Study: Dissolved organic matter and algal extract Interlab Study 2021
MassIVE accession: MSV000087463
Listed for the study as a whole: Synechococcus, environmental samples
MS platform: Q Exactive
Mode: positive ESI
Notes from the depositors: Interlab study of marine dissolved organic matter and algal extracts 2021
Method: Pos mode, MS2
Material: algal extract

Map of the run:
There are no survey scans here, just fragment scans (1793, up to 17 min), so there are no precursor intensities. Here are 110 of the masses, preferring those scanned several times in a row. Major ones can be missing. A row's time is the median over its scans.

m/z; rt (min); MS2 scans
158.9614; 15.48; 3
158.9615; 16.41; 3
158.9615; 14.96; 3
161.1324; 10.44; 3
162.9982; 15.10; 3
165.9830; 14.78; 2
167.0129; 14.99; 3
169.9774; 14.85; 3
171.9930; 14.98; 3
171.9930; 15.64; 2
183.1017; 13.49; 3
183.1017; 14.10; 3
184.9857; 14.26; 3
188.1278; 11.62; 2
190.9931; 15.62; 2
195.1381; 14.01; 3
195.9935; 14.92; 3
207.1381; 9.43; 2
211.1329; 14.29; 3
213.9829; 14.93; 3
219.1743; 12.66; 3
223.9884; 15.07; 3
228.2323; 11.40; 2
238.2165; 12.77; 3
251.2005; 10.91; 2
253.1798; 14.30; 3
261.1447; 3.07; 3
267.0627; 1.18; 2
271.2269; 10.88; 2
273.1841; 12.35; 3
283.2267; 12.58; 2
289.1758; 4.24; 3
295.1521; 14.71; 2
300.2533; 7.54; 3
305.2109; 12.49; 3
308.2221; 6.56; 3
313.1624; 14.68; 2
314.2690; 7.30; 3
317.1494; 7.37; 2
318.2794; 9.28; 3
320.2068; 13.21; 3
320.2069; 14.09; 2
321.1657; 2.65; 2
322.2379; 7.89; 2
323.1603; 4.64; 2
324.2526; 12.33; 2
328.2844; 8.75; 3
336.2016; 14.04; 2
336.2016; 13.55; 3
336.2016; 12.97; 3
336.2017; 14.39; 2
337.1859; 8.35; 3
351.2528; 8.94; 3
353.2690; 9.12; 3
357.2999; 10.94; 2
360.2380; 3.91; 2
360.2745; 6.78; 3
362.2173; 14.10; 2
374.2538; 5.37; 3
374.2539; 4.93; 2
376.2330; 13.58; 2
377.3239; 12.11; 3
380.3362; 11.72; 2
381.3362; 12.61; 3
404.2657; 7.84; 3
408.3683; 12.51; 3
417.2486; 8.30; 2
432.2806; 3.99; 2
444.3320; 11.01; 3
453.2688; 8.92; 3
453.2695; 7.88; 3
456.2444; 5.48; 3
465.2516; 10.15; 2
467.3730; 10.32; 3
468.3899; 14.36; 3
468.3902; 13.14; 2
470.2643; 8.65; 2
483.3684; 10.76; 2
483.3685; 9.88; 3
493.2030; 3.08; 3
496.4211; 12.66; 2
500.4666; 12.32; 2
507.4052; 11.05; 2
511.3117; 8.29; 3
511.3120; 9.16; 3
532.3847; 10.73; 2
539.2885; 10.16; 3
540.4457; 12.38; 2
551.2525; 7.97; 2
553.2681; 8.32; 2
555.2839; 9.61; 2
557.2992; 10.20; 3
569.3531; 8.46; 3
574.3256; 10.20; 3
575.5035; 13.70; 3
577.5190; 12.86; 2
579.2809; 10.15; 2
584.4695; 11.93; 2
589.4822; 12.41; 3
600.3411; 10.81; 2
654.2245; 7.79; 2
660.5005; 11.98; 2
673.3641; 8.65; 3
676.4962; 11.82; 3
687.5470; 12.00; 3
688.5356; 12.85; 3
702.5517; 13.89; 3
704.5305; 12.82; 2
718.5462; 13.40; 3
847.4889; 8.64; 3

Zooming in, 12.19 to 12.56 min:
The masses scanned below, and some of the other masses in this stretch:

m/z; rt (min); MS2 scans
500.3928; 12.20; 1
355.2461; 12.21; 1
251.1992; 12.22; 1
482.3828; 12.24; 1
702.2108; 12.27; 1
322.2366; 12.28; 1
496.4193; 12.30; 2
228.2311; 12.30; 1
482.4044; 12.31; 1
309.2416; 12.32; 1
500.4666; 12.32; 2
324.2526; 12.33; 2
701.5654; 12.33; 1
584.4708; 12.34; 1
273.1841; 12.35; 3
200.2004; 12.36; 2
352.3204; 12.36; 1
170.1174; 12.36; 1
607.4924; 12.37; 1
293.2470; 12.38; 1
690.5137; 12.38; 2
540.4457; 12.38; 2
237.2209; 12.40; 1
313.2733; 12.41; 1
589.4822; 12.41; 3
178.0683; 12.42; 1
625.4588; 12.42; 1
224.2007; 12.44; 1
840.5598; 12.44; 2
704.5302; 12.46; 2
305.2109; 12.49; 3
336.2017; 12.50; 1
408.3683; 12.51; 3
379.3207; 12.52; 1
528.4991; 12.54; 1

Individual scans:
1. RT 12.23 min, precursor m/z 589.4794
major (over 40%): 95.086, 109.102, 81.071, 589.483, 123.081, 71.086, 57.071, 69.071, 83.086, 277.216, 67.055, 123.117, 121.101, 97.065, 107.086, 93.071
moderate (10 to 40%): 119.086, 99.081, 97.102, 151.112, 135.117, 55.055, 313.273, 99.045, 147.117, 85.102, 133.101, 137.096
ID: Low-mass fragments fit 119.086 C9H11+, 109.102 C8H13+, 107.086 C8H11+, 99.081 C6H11O+, 99.045 C5H7O2+, 97.102 C7H13+, 97.065 C6H9O+, 95.086 C7H11+, 93.071 C7H9+, 85.102 C6H13+, 83.086 C6H11+, 81.071 C6H9+, 71.086 C5H11+, 69.071 C5H9+, 67.055 C5H7+, 57.071 C4H9+, 55.055 C4H7+. Candidate ion formulas, none certain: C35H66NaO5+ 0.10.

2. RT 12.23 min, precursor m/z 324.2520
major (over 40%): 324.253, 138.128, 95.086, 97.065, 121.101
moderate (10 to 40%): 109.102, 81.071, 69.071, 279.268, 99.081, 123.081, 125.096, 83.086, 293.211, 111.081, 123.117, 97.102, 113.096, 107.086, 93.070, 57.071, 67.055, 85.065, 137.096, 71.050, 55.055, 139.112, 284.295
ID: Losses from the precursor: CH5N to 293.211. Low-mass fragments fit 109.102 C8H13+, 107.086 C8H11+, 99.081 C6H11O+, 97.102 C7H13+, 97.065 C6H9O+, 95.086 C7H11+, 93.070 C7H9+, 85.065 C5H9O+, 83.086 C6H11+, 81.071 C6H9+, 71.050 C4H7O+, 69.071 C5H9+, 67.055 C5H7+, 57.071 C4H9+, 55.055 C4H7+.

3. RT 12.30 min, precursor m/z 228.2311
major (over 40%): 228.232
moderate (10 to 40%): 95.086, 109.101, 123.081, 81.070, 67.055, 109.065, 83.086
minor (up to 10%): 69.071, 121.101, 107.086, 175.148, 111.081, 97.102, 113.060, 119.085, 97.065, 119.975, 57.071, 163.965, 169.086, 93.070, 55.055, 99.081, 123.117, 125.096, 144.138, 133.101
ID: Low-mass fragments fit 99.081 C6H11O+, 97.102 C7H13+, 83.086 C6H11+, 69.071 C5H9+, 57.071 C4H9+, 55.055 C4H7+.

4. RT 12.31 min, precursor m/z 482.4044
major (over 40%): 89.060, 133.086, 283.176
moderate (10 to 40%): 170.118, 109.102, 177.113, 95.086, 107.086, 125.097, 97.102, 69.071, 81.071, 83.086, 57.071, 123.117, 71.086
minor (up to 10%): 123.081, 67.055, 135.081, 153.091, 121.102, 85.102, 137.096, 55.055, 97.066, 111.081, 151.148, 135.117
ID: Best ion formula, uncertain: C25H56NO7+. Estimated probability 0.85.
Annotated peaks:
- m/z 55.055 C4H7+
- m/z 57.071 C4H9+
- m/z 67.055 C5H7+
- m/z 69.071 C5H9+
- m/z 71.086 C5H11+
- m/z 81.071 C6H9+
- m/z 83.086 C6H11+
- m/z 85.102 C6H13+
- m/z 95.086 C7H11+
- m/z 97.066 C6H9O+
- m/z 97.102 C7H13+
- m/z 107.086 C8H11+
- m/z 109.102 C8H13+
- m/z 111.081 C7H11O+
- m/z 135.081 C9H11O+
- m/z 151.148 C11H19+
- m/z 153.091 C9H13O2+
- m/z 170.118 C9H16NO2+

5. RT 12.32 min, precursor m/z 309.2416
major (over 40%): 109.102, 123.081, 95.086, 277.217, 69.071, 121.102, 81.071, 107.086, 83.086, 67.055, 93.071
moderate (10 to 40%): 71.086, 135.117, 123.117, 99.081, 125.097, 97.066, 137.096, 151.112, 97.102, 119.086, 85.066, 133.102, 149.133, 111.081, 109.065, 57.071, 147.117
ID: C19H33O3+; most likely C19H32O3 as [M+H]+. No structure assigned. Estimated probability 0.75.
Annotated peaks:
- m/z 57.071 C4H9+
- m/z 67.055 C5H7+
- m/z 69.071 C5H9+
- m/z 71.086 C5H11+
- m/z 81.071 C6H9+
- m/z 83.086 C6H11+
- m/z 85.066 C5H9O+
- m/z 93.071 C7H9+
- m/z 95.086 C7H11+
- m/z 97.066 C6H9O+
- m/z 97.102 C7H13+
- m/z 99.081 C6H11O+
- m/z 107.086 C8H11+
- m/z 109.065 C7H9O+
- m/z 109.102 C8H13+
- m/z 111.081 C7H11O+ (loss of C12H22O2)
- m/z 119.086 C9H11+ (loss of C10H22O3)
- m/z 147.117 C11H15+ (loss of C8H18O3)
- m/z 149.133 C11H17+ (loss of C8H16O3)
- m/z 151.112 C10H15O+ (loss of C9H18O2)

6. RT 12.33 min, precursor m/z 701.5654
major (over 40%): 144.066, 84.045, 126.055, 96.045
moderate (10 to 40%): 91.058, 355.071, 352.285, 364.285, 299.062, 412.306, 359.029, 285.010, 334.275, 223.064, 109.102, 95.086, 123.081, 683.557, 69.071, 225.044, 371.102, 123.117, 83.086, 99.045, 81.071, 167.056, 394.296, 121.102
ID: Low-mass fragments fit 144.066 C6H10NO3+, 109.102 C8H13+, 99.045 C5H7O2+, 96.045 C5H6NO+, 95.086 C7H11+, 84.045 C4H6NO+, 83.086 C6H11+, 81.071 C6H9+, 69.071 C5H9+. Commonly read as 84.045 (glutamate or glutamine fragment), though other structures fit.

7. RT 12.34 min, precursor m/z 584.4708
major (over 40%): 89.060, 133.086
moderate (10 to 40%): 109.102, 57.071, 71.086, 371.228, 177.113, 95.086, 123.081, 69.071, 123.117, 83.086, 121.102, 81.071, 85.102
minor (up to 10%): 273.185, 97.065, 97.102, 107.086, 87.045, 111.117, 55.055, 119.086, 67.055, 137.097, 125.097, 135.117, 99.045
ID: Tentatively CCCCCCCCCCCCCCOCCOCCOCCOCCOCCOCCOCCOCCO or a related isomer (C30H62O9, [M+NH4]+). This scan alone may not settle the call. Estimated probability 0.63.
Annotated peaks:
- m/z 55.055 C4H7+
- m/z 57.071 C4H9+
- m/z 67.055 C5H7+
- m/z 69.071 C5H9+
- m/z 71.086 C5H11+
- m/z 81.071 C6H9+
- m/z 83.086 C6H11+
- m/z 85.102 C6H13+
- m/z 87.045 C4H7O2+
- m/z 89.060 C4H9O2+
- m/z 95.086 C7H11+
- m/z 97.065 C6H9O+
- m/z 97.102 C7H13+
- m/z 99.045 C5H7O2+
- m/z 107.086 C8H11+
- m/z 109.102 C8H13+
- m/z 111.117 C8H15+
- m/z 119.086 C9H11+
- m/z 177.113 C8H17O4+

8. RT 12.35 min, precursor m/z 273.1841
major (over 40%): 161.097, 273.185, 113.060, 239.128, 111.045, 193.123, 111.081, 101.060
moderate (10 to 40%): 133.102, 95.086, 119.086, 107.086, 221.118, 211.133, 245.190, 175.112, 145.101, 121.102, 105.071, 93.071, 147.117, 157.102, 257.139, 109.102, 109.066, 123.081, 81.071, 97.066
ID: Best ion formula, uncertain: C18H25O2+. This ion alone may not settle the call. Estimated probability 0.60.
Annotated peaks:
- m/z 81.071 C6H9+ (loss of C12H16O2)
- m/z 93.071 C7H9+ (loss of C11H16O2)
- m/z 95.086 C7H11+ (loss of C11H14O2)
- m/z 97.066 C6H9O+ (loss of C12H16O)
- m/z 101.060 C5H9O2+ (loss of C13H16)
- m/z 105.071 C8H9+ (loss of C10H16O2)
- m/z 107.086 C8H11+ (loss of C10H14O2)
- m/z 109.066 C7H9O+ (loss of C11H16O)
- m/z 109.102 C8H13+ (loss of C10H12O2)
- m/z 111.045 C6H7O2+ (loss of C12H18)
- m/z 111.081 C7H11O+ (loss of C11H14O)
- m/z 113.060 C6H9O2+ (loss of C12H16)
- m/z 119.086 C9H11+ (loss of C9H14O2)
- m/z 145.101 C11H13+ (loss of C7H12O2)
- m/z 147.117 C11H15+ (loss of C7H10O2)
- m/z 157.102 C12H13+ (loss of C6H12O2)
- m/z 161.097 C11H13O+ (loss of C7H12O)
- m/z 175.112 C12H15O+ (loss of C6H10O)
- m/z 193.123 C12H17O2+ (loss of C6H8)
- m/z 273.185 precursor

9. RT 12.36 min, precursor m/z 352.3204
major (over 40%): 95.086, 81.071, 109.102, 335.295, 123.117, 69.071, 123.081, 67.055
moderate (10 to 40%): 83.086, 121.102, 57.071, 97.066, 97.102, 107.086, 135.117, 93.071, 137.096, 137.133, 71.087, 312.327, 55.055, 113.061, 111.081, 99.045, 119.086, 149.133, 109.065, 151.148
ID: Ion formula C22H42NO2+; adduct and structure open. Estimated probability 1.00.
Annotated peaks:
- m/z 55.055 C4H7+
- m/z 57.071 C4H9+
- m/z 67.055 C5H7+
- m/z 69.071 C5H9+
- m/z 71.087 C5H11+
- m/z 81.071 C6H9+
- m/z 83.086 C6H11+
- m/z 93.071 C7H9+
- m/z 95.086 C7H11+
- m/z 97.066 C6H9O+
- m/z 97.102 C7H13+
- m/z 99.045 C5H7O2+
- m/z 107.086 C8H11+
- m/z 109.065 C7H9O+
- m/z 109.102 C8H13+
- m/z 111.081 C7H11O+
- m/z 113.061 C6H9O2+
- m/z 119.086 C9H11+
- m/z 137.133 C10H17+
- m/z 149.133 C11H17+
- m/z 151.148 C11H19+

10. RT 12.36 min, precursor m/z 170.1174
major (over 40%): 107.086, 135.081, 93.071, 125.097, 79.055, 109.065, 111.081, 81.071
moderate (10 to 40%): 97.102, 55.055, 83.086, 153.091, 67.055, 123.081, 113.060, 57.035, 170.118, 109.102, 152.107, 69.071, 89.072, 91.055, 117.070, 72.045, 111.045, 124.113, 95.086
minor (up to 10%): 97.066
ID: Ion formula C9H16NO2+; adduct and structure open. Estimated probability 1.00.
Annotated peaks:
- m/z 55.055 C4H7+ (loss of C5H9NO2)
- m/z 57.035 C3H5O+ (loss of C6H11NO)
- m/z 67.055 C5H7+ (loss of C4H9NO2)
- m/z 69.071 C5H9+ (loss of C4H7NO2)
- m/z 72.045 C3H6NO+ (loss of C6H10O)
- m/z 79.055 C6H7+ (loss of C3H9NO2)
- m/z 81.071 C6H9+ (loss of C3H7NO2)
- m/z 83.086 C6H11+ (loss of C3H5NO2)
- m/z 91.055 C7H7+
- m/z 93.071 C7H9+ (loss of C2H7NO2)
- m/z 95.086 C7H11+ (loss of C2H5NO2)
- m/z 97.066 C6H9O+ (loss of C3H7NO)
- m/z 97.102 C7H13+ (loss of C2H3NO2)
- m/z 107.086 C8H11+ (loss of CH5NO2)
- m/z 109.065 C7H9O+ (loss of C2H7NO)
- m/z 109.102 C8H13+ (loss of CH3NO2)
- m/z 111.045 C6H7O2+ (loss of C3H9N)
- m/z 111.081 C7H11O+ (loss of C2H5NO)
- m/z 113.060 C6H9O2+ (loss of C3H7N)
- m/z 117.070 C9H9+ (loss of 2 H2O + NH3)
- m/z 124.113 C8H14N+ (loss of CH2O2)
- m/z 135.081 C9H11O+ (loss of H2O + NH3)
- m/z 152.107 C9H14NO+ (loss of H2O)
- m/z 153.091 C9H13O2+ (loss of NH3)
- m/z 170.118 precursor

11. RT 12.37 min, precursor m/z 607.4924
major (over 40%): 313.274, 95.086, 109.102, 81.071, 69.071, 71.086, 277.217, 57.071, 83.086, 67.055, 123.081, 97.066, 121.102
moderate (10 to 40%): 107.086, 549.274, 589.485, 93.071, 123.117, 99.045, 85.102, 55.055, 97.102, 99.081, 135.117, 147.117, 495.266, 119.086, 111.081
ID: Ion formula C37H67O6+; adduct and structure open. Estimated probability 1.00.
Annotated peaks:
- m/z 55.055 C4H7+
- m/z 57.071 C4H9+
- m/z 67.055 C5H7+
- m/z 69.071 C5H9+
- m/z 71.086 C5H11+
- m/z 81.071 C6H9+
- m/z 83.086 C6H11+
- m/z 85.102 C6H13+
- m/z 93.071 C7H9+
- m/z 95.086 C7H11+
- m/z 97.066 C6H9O+
- m/z 97.102 C7H13+
- m/z 99.045 C5H7O2+
- m/z 99.081 C6H11O+
- m/z 107.086 C8H11+
- m/z 109.102 C8H13+
- m/z 111.081 C7H11O+
- m/z 119.086 C9H11+
- m/z 147.117 C11H15+
- m/z 589.485 C37H65O5+ (loss of H2O)

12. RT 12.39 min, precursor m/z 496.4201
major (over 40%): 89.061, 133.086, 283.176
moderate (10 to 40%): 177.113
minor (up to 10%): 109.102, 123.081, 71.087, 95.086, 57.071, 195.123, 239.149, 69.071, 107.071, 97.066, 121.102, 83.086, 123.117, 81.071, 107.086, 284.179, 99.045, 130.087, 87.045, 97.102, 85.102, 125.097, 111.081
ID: C26H58NO7+; most likely C26H54O7 as [M+NH4]+. No structure assigned. Estimated probability 0.89.
Annotated peaks:
- m/z 71.087 C5H11+
- m/z 95.086 C7H11+
- m/z 109.102 C8H13+
- m/z 283.176 C12H27O7+

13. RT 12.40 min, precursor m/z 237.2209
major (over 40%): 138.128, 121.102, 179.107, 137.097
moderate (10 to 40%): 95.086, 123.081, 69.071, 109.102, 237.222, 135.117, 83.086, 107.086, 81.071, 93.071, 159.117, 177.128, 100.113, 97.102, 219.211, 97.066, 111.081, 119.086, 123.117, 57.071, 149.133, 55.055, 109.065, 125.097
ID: Ion formula C16H29O+; adduct and structure open. Estimated probability 1.00.
Annotated peaks:
- m/z 55.055 C4H7+ (loss of C12H22O)
- m/z 57.071 C4H9+ (loss of C12H20O)
- m/z 69.071 C5H9+ (loss of C11H20O)
- m/z 81.071 C6H9+ (loss of C10H20O)
- m/z 83.086 C6H11+ (loss of C10H18O)
- m/z 93.071 C7H9+ (loss of C9H20O)
- m/z 95.086 C7H11+ (loss of C9H18O)
- m/z 97.066 C6H9O+ (loss of C10H20)
- m/z 97.102 C7H13+ (loss of C9H16O)
- m/z 107.086 C8H11+ (loss of C8H18O)
- m/z 109.065 C7H9O+ (loss of C9H20)
- m/z 109.102 C8H13+ (loss of C8H16O)
- m/z 111.081 C7H11O+ (loss of C9H18)
- m/z 119.086 C9H11+
- m/z 149.133 C11H17+ (loss of C5H12O)
- m/z 237.222 precursor

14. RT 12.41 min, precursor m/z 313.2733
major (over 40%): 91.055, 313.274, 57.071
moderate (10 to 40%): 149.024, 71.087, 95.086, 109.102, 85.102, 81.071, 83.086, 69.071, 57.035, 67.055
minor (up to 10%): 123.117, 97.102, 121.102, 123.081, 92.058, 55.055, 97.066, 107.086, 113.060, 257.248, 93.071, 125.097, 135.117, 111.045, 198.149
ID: Ion formula C19H37O3+; adduct and structure open. Estimated probability 1.00.
Annotated peaks:
- m/z 55.055 C4H7+
- m/z 57.035 C3H5O+
- m/z 57.071 C4H9+
- m/z 67.055 C5H7+
- m/z 69.071 C5H9+
- m/z 71.087 C5H11+
- m/z 81.071 C6H9+
- m/z 83.086 C6H11+
- m/z 85.102 C6H13+
- m/z 91.055 C7H7+
- m/z 93.071 C7H9+
- m/z 95.086 C7H11+
- m/z 97.066 C6H9O+
- m/z 97.102 C7H13+
- m/z 107.086 C8H11+
- m/z 109.102 C8H13+
- m/z 113.060 C6H9O2+
- m/z 313.274 precursor

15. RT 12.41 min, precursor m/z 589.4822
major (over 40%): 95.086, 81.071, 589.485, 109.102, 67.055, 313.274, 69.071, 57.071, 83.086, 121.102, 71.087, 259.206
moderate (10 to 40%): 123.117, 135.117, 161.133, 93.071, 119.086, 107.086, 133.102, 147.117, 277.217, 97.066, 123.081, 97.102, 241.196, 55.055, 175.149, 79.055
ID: Ion formula C37H65O5+; adduct and structure open. This ion alone may not settle the call. Estimated probability 0.92.
Annotated peaks:
- m/z 55.055 C4H7+
- m/z 57.071 C4H9+
- m/z 67.055 C5H7+
- m/z 69.071 C5H9+
- m/z 71.087 C5H11+
- m/z 79.055 C6H7+
- m/z 81.071 C6H9+
- m/z 83.086 C6H11+
- m/z 93.071 C7H9+
- m/z 95.086 C7H11+
- m/z 97.066 C6H9O+
- m/z 97.102 C7H13+
- m/z 107.086 C8H11+
- m/z 109.102 C8H13+
- m/z 119.086 C9H11+
- m/z 147.117 C11H15+
- m/z 161.133 C12H17+
- m/z 175.149 C13H19+
- m/z 241.196 C18H25+
- m/z 259.206 C18H27O+
- m/z 589.485 precursor

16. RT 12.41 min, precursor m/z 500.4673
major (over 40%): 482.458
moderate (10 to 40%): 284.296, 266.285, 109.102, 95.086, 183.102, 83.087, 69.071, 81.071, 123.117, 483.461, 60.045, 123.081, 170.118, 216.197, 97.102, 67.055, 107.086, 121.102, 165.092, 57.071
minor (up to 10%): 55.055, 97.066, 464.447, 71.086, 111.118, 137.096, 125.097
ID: Ion formula C30H62NO4+; adduct and structure open. Estimated probability 1.00.
Annotated peaks:
- m/z 55.055 C4H7+
- m/z 57.071 C4H9+
- m/z 60.045 C2H6NO+
- m/z 67.055 C5H7+
- m/z 69.071 C5H9+
- m/z 71.086 C5H11+
- m/z 81.071 C6H9+
- m/z 83.087 C6H11+
- m/z 95.086 C7H11+
- m/z 97.066 C6H9O+
- m/z 97.102 C7H13+
- m/z 107.086 C8H11+
- m/z 109.102 C8H13+
- m/z 111.118 C8H15+
- m/z 165.092 C10H13O2+
- m/z 170.118 C9H16NO2+
- m/z 183.102 C10H15O3+
- m/z 216.197 C12H26NO2+
- m/z 266.285 C18H36N+
- m/z 284.296 C18H38NO+
- m/z 464.447 C30H58NO2+ (loss of 2 H2O)

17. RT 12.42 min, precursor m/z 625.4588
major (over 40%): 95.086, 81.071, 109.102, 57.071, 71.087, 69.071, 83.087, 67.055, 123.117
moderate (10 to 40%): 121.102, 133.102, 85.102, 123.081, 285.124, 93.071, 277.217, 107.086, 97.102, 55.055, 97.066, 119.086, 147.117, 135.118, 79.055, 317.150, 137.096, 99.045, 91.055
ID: Low-mass fragments fit 147.117 C11H15+, 119.086 C9H11+, 109.102 C8H13+, 107.086 C8H11+, 99.045 C5H7O2+, 97.102 C7H13+, 97.066 C6H9O+, 95.086 C7H11+, 93.071 C7H9+, 91.055 C7H7+, 85.102 C6H13+, 83.087 C6H11+, 81.071 C6H9+, 79.055 C6H7+, 71.087 C5H11+, 69.071 C5H9+, 67.055 C5H7+. Commonly read as 91.055 (benzyl or tropylium), though other structures fit. Candidate ion formulas, none certain: C38H61N2O5+ 0.08.

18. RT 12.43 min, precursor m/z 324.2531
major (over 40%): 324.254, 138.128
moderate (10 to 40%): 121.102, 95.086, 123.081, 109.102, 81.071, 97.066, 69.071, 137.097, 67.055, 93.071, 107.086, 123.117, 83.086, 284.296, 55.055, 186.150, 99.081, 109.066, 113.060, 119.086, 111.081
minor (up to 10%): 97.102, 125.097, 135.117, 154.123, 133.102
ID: Best ion formula, uncertain: C19H34NO3+. Estimated probability 0.76.
Annotated peaks:
- m/z 55.055 C4H7+
- m/z 67.055 C5H7+
- m/z 69.071 C5H9+
- m/z 81.071 C6H9+
- m/z 83.086 C6H11+
- m/z 93.071 C7H9+
- m/z 95.086 C7H11+
- m/z 97.066 C6H9O+
- m/z 97.102 C7H13+
- m/z 99.081 C6H11O+
- m/z 107.086 C8H11+
- m/z 109.066 C7H9O+
- m/z 109.102 C8H13+
- m/z 111.081 C7H11O+
- m/z 113.060 C6H9O2+
- m/z 119.086 C9H11+
- m/z 138.128 C9H16N+ (loss of C10H18O3)
- m/z 154.123 C9H16NO+ (loss of C10H18O2)
- m/z 186.150 C10H20NO2+ (loss of C9H14O)
- m/z 324.254 precursor

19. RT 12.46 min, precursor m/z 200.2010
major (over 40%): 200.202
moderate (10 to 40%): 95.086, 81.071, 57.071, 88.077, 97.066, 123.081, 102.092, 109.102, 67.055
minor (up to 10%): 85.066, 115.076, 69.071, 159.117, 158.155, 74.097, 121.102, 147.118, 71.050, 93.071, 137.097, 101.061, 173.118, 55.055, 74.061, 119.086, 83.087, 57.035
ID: C12H26NO+; most likely C12H25NO as [M+H]+. No structure assigned. Estimated probability 0.78.
Annotated peaks:
- m/z 55.055 C4H7+ (loss of C8H19NO)
- m/z 57.035 C3H5O+ (loss of C9H21N)
- m/z 57.071 C4H9+ (loss of C8H17NO)
- m/z 67.055 C5H7+
- m/z 69.071 C5H9+ (loss of C7H17NO)
- m/z 71.050 C4H7O+ (loss of C8H19N)
- m/z 74.061 C3H8NO+ (loss of C9H18)
- m/z 74.097 C4H12N+ (loss of C8H14O)
- m/z 81.071 C6H9+
- m/z 83.087 C6H11+ (loss of C6H15NO)
- m/z 85.066 C5H9O+ (loss of C7H17N)
- m/z 88.077 C4H10NO+ (loss of C8H16)
- m/z 93.071 C7H9+
- m/z 95.086 C7H11+
- m/z 97.066 C6H9O+
- m/z 102.092 C5H12NO+ (loss of C7H14)
- m/z 109.102 C8H13+
- m/z 158.155 C9H20NO+ (loss of C3H6)
- m/z 200.202 precursor

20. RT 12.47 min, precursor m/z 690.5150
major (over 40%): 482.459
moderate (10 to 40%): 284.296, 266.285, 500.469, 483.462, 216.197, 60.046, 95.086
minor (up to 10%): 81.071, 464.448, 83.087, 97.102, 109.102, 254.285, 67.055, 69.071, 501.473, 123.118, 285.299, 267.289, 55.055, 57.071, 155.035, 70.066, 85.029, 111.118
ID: Probably HexCer 31:1;O4, C37H71NO10, as [M+H]+. Estimated probability 0.79.
Annotated peaks:
- m/z 60.046 C2H6NO+
- m/z 67.055 C5H7+
- m/z 69.071 C5H9+
- m/z 81.071 C6H9+
- m/z 83.087 C6H11+
- m/z 95.086 C7H11+
- m/z 97.102 C7H13+
- m/z 109.102 C8H13+
- m/z 216.197 C12H26NO2+
- m/z 254.285 C17H36N+
- m/z 266.285 C18H36N+
- m/z 284.296 C18H38NO+
- m/z 464.448 C30H58NO2+
- m/z 482.459 C30H60NO3+
- m/z 500.469 C30H62NO4+ (loss of C7H10O6)

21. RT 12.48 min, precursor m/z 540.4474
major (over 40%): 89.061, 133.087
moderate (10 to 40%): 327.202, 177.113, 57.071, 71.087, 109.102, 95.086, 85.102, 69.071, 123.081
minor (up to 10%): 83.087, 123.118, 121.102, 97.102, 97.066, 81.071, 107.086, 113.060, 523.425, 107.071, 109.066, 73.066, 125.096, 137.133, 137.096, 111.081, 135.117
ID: Tentatively CCCCCCCCCCCCCCOCCOCCOCCOCCOCCOCCOCCO or a related isomer (C28H58O8, [M+NH4]+). Estimated probability 0.54. Likely class: Organooxygen compounds.
Annotated peaks:
- m/z 57.071 C4H9+
- m/z 69.071 C5H9+
- m/z 71.087 C5H11+
- m/z 81.071 C6H9+
- m/z 83.087 C6H11+
- m/z 85.102 C6H13+
- m/z 95.086 C7H11+
- m/z 97.066 C6H9O+
- m/z 97.102 C7H13+
- m/z 107.071 C4H11O3+
- m/z 107.086 C8H11+
- m/z 109.102 C8H13+
- m/z 113.060 C6H9O2+
- m/z 327.202 C14H31O8+
- m/z 523.425 C28H59O8+ (loss of NH3)

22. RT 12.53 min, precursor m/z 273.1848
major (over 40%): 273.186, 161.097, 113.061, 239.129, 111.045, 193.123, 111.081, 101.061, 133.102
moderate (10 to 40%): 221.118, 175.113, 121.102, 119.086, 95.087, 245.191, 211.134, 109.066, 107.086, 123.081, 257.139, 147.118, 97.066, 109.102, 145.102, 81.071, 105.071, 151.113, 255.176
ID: Ion formula C18H25O2+; adduct and structure open. This ion alone may not settle the call. Estimated probability 0.95.
Annotated peaks:
- m/z 81.071 C6H9+ (loss of C12H16O2)
- m/z 95.087 C7H11+ (loss of C11H14O2)
- m/z 97.066 C6H9O+ (loss of C12H16O)
- m/z 101.061 C5H9O2+ (loss of C13H16)
- m/z 105.071 C8H9+ (loss of C10H16O2)
- m/z 107.086 C8H11+ (loss of C10H14O2)
- m/z 109.066 C7H9O+ (loss of C11H16O)
- m/z 109.102 C8H13+ (loss of C10H12O2)
- m/z 111.045 C6H7O2+ (loss of C12H18)
- m/z 111.081 C7H11O+ (loss of C11H14O)
- m/z 113.061 C6H9O2+ (loss of C12H16)
- m/z 119.086 C9H11+ (loss of C9H14O2)
- m/z 145.102 C11H13+ (loss of C7H12O2)
- m/z 147.118 C11H15+ (loss of C7H10O2)
- m/z 151.113 C10H15O+ (loss of C8H10O)
- m/z 161.097 C11H13O+ (loss of C7H12O)
- m/z 175.113 C12H15O+ (loss of C6H10O)
- m/z 193.123 C12H17O2+ (loss of C6H8)
- m/z 245.191 C17H25O+ (loss of CO)
- m/z 255.176 C18H23O+ (loss of H2O)
- m/z 273.186 precursor

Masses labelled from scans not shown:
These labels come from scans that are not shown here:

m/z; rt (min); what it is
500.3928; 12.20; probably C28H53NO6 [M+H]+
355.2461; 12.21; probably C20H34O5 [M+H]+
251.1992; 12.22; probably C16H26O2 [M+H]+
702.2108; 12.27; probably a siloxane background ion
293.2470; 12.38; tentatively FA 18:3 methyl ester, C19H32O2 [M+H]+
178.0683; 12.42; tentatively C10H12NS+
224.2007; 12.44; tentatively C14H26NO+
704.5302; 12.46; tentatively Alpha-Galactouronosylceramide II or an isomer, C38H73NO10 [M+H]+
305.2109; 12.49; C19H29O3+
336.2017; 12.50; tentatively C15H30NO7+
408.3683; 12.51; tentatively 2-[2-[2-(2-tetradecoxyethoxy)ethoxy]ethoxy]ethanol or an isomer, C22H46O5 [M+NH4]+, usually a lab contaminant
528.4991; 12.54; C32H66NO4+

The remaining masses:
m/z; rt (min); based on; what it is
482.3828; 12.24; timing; probably [M+H-H2O]+ of the molecule that gives 500.3928 (C28H53NO6)
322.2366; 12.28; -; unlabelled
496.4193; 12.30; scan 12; probably C26H54O7 [M+NH4]+
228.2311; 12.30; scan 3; unlabelled
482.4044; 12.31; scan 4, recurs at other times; tentatively C25H56NO7+ (perhaps background, or a peak's tail)
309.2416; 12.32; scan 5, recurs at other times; probably C19H32O3 [M+H]+ (perhaps background, or a peak's tail)
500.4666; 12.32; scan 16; C30H62NO4+
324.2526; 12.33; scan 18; tentatively C19H34NO3+
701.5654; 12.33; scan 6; unlabelled
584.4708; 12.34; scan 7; tentatively CCCCCCCCCCCCCCOCCOCCOCCOCCOCCOCCOCCOCCO or an isomer, C30H62O9 [M+NH4]+, usually a lab contaminant
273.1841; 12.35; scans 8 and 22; tentatively C18H25O2+
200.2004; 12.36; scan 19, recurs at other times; probably C12H25NO [M+H]+ (perhaps background, or a peak's tail)
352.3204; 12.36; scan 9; C22H42NO2+
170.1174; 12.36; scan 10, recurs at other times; C9H16NO2+ (perhaps background, or a peak's tail)
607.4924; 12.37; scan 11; C37H67O6+
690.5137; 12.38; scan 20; likely HexCer 31:1;O4, C37H71NO10 [M+H]+
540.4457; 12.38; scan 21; tentatively CCCCCCCCCCCCCCOCCOCCOCCOCCOCCOCCOCCO or an isomer, C28H58O8 [M+NH4]+, usually a lab contaminant
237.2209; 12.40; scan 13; C16H29O+
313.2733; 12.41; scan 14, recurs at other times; C19H37O3+ (perhaps background, or a peak's tail)
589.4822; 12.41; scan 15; probably C37H65O5+
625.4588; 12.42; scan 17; unlabelled
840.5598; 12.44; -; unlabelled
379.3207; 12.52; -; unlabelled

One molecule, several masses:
- At 12.20 min, 2 masses probably come from one molecule, C28H53NO6: 500.3928 [M+H]+ and 482.3828 [M+H-H2O]+.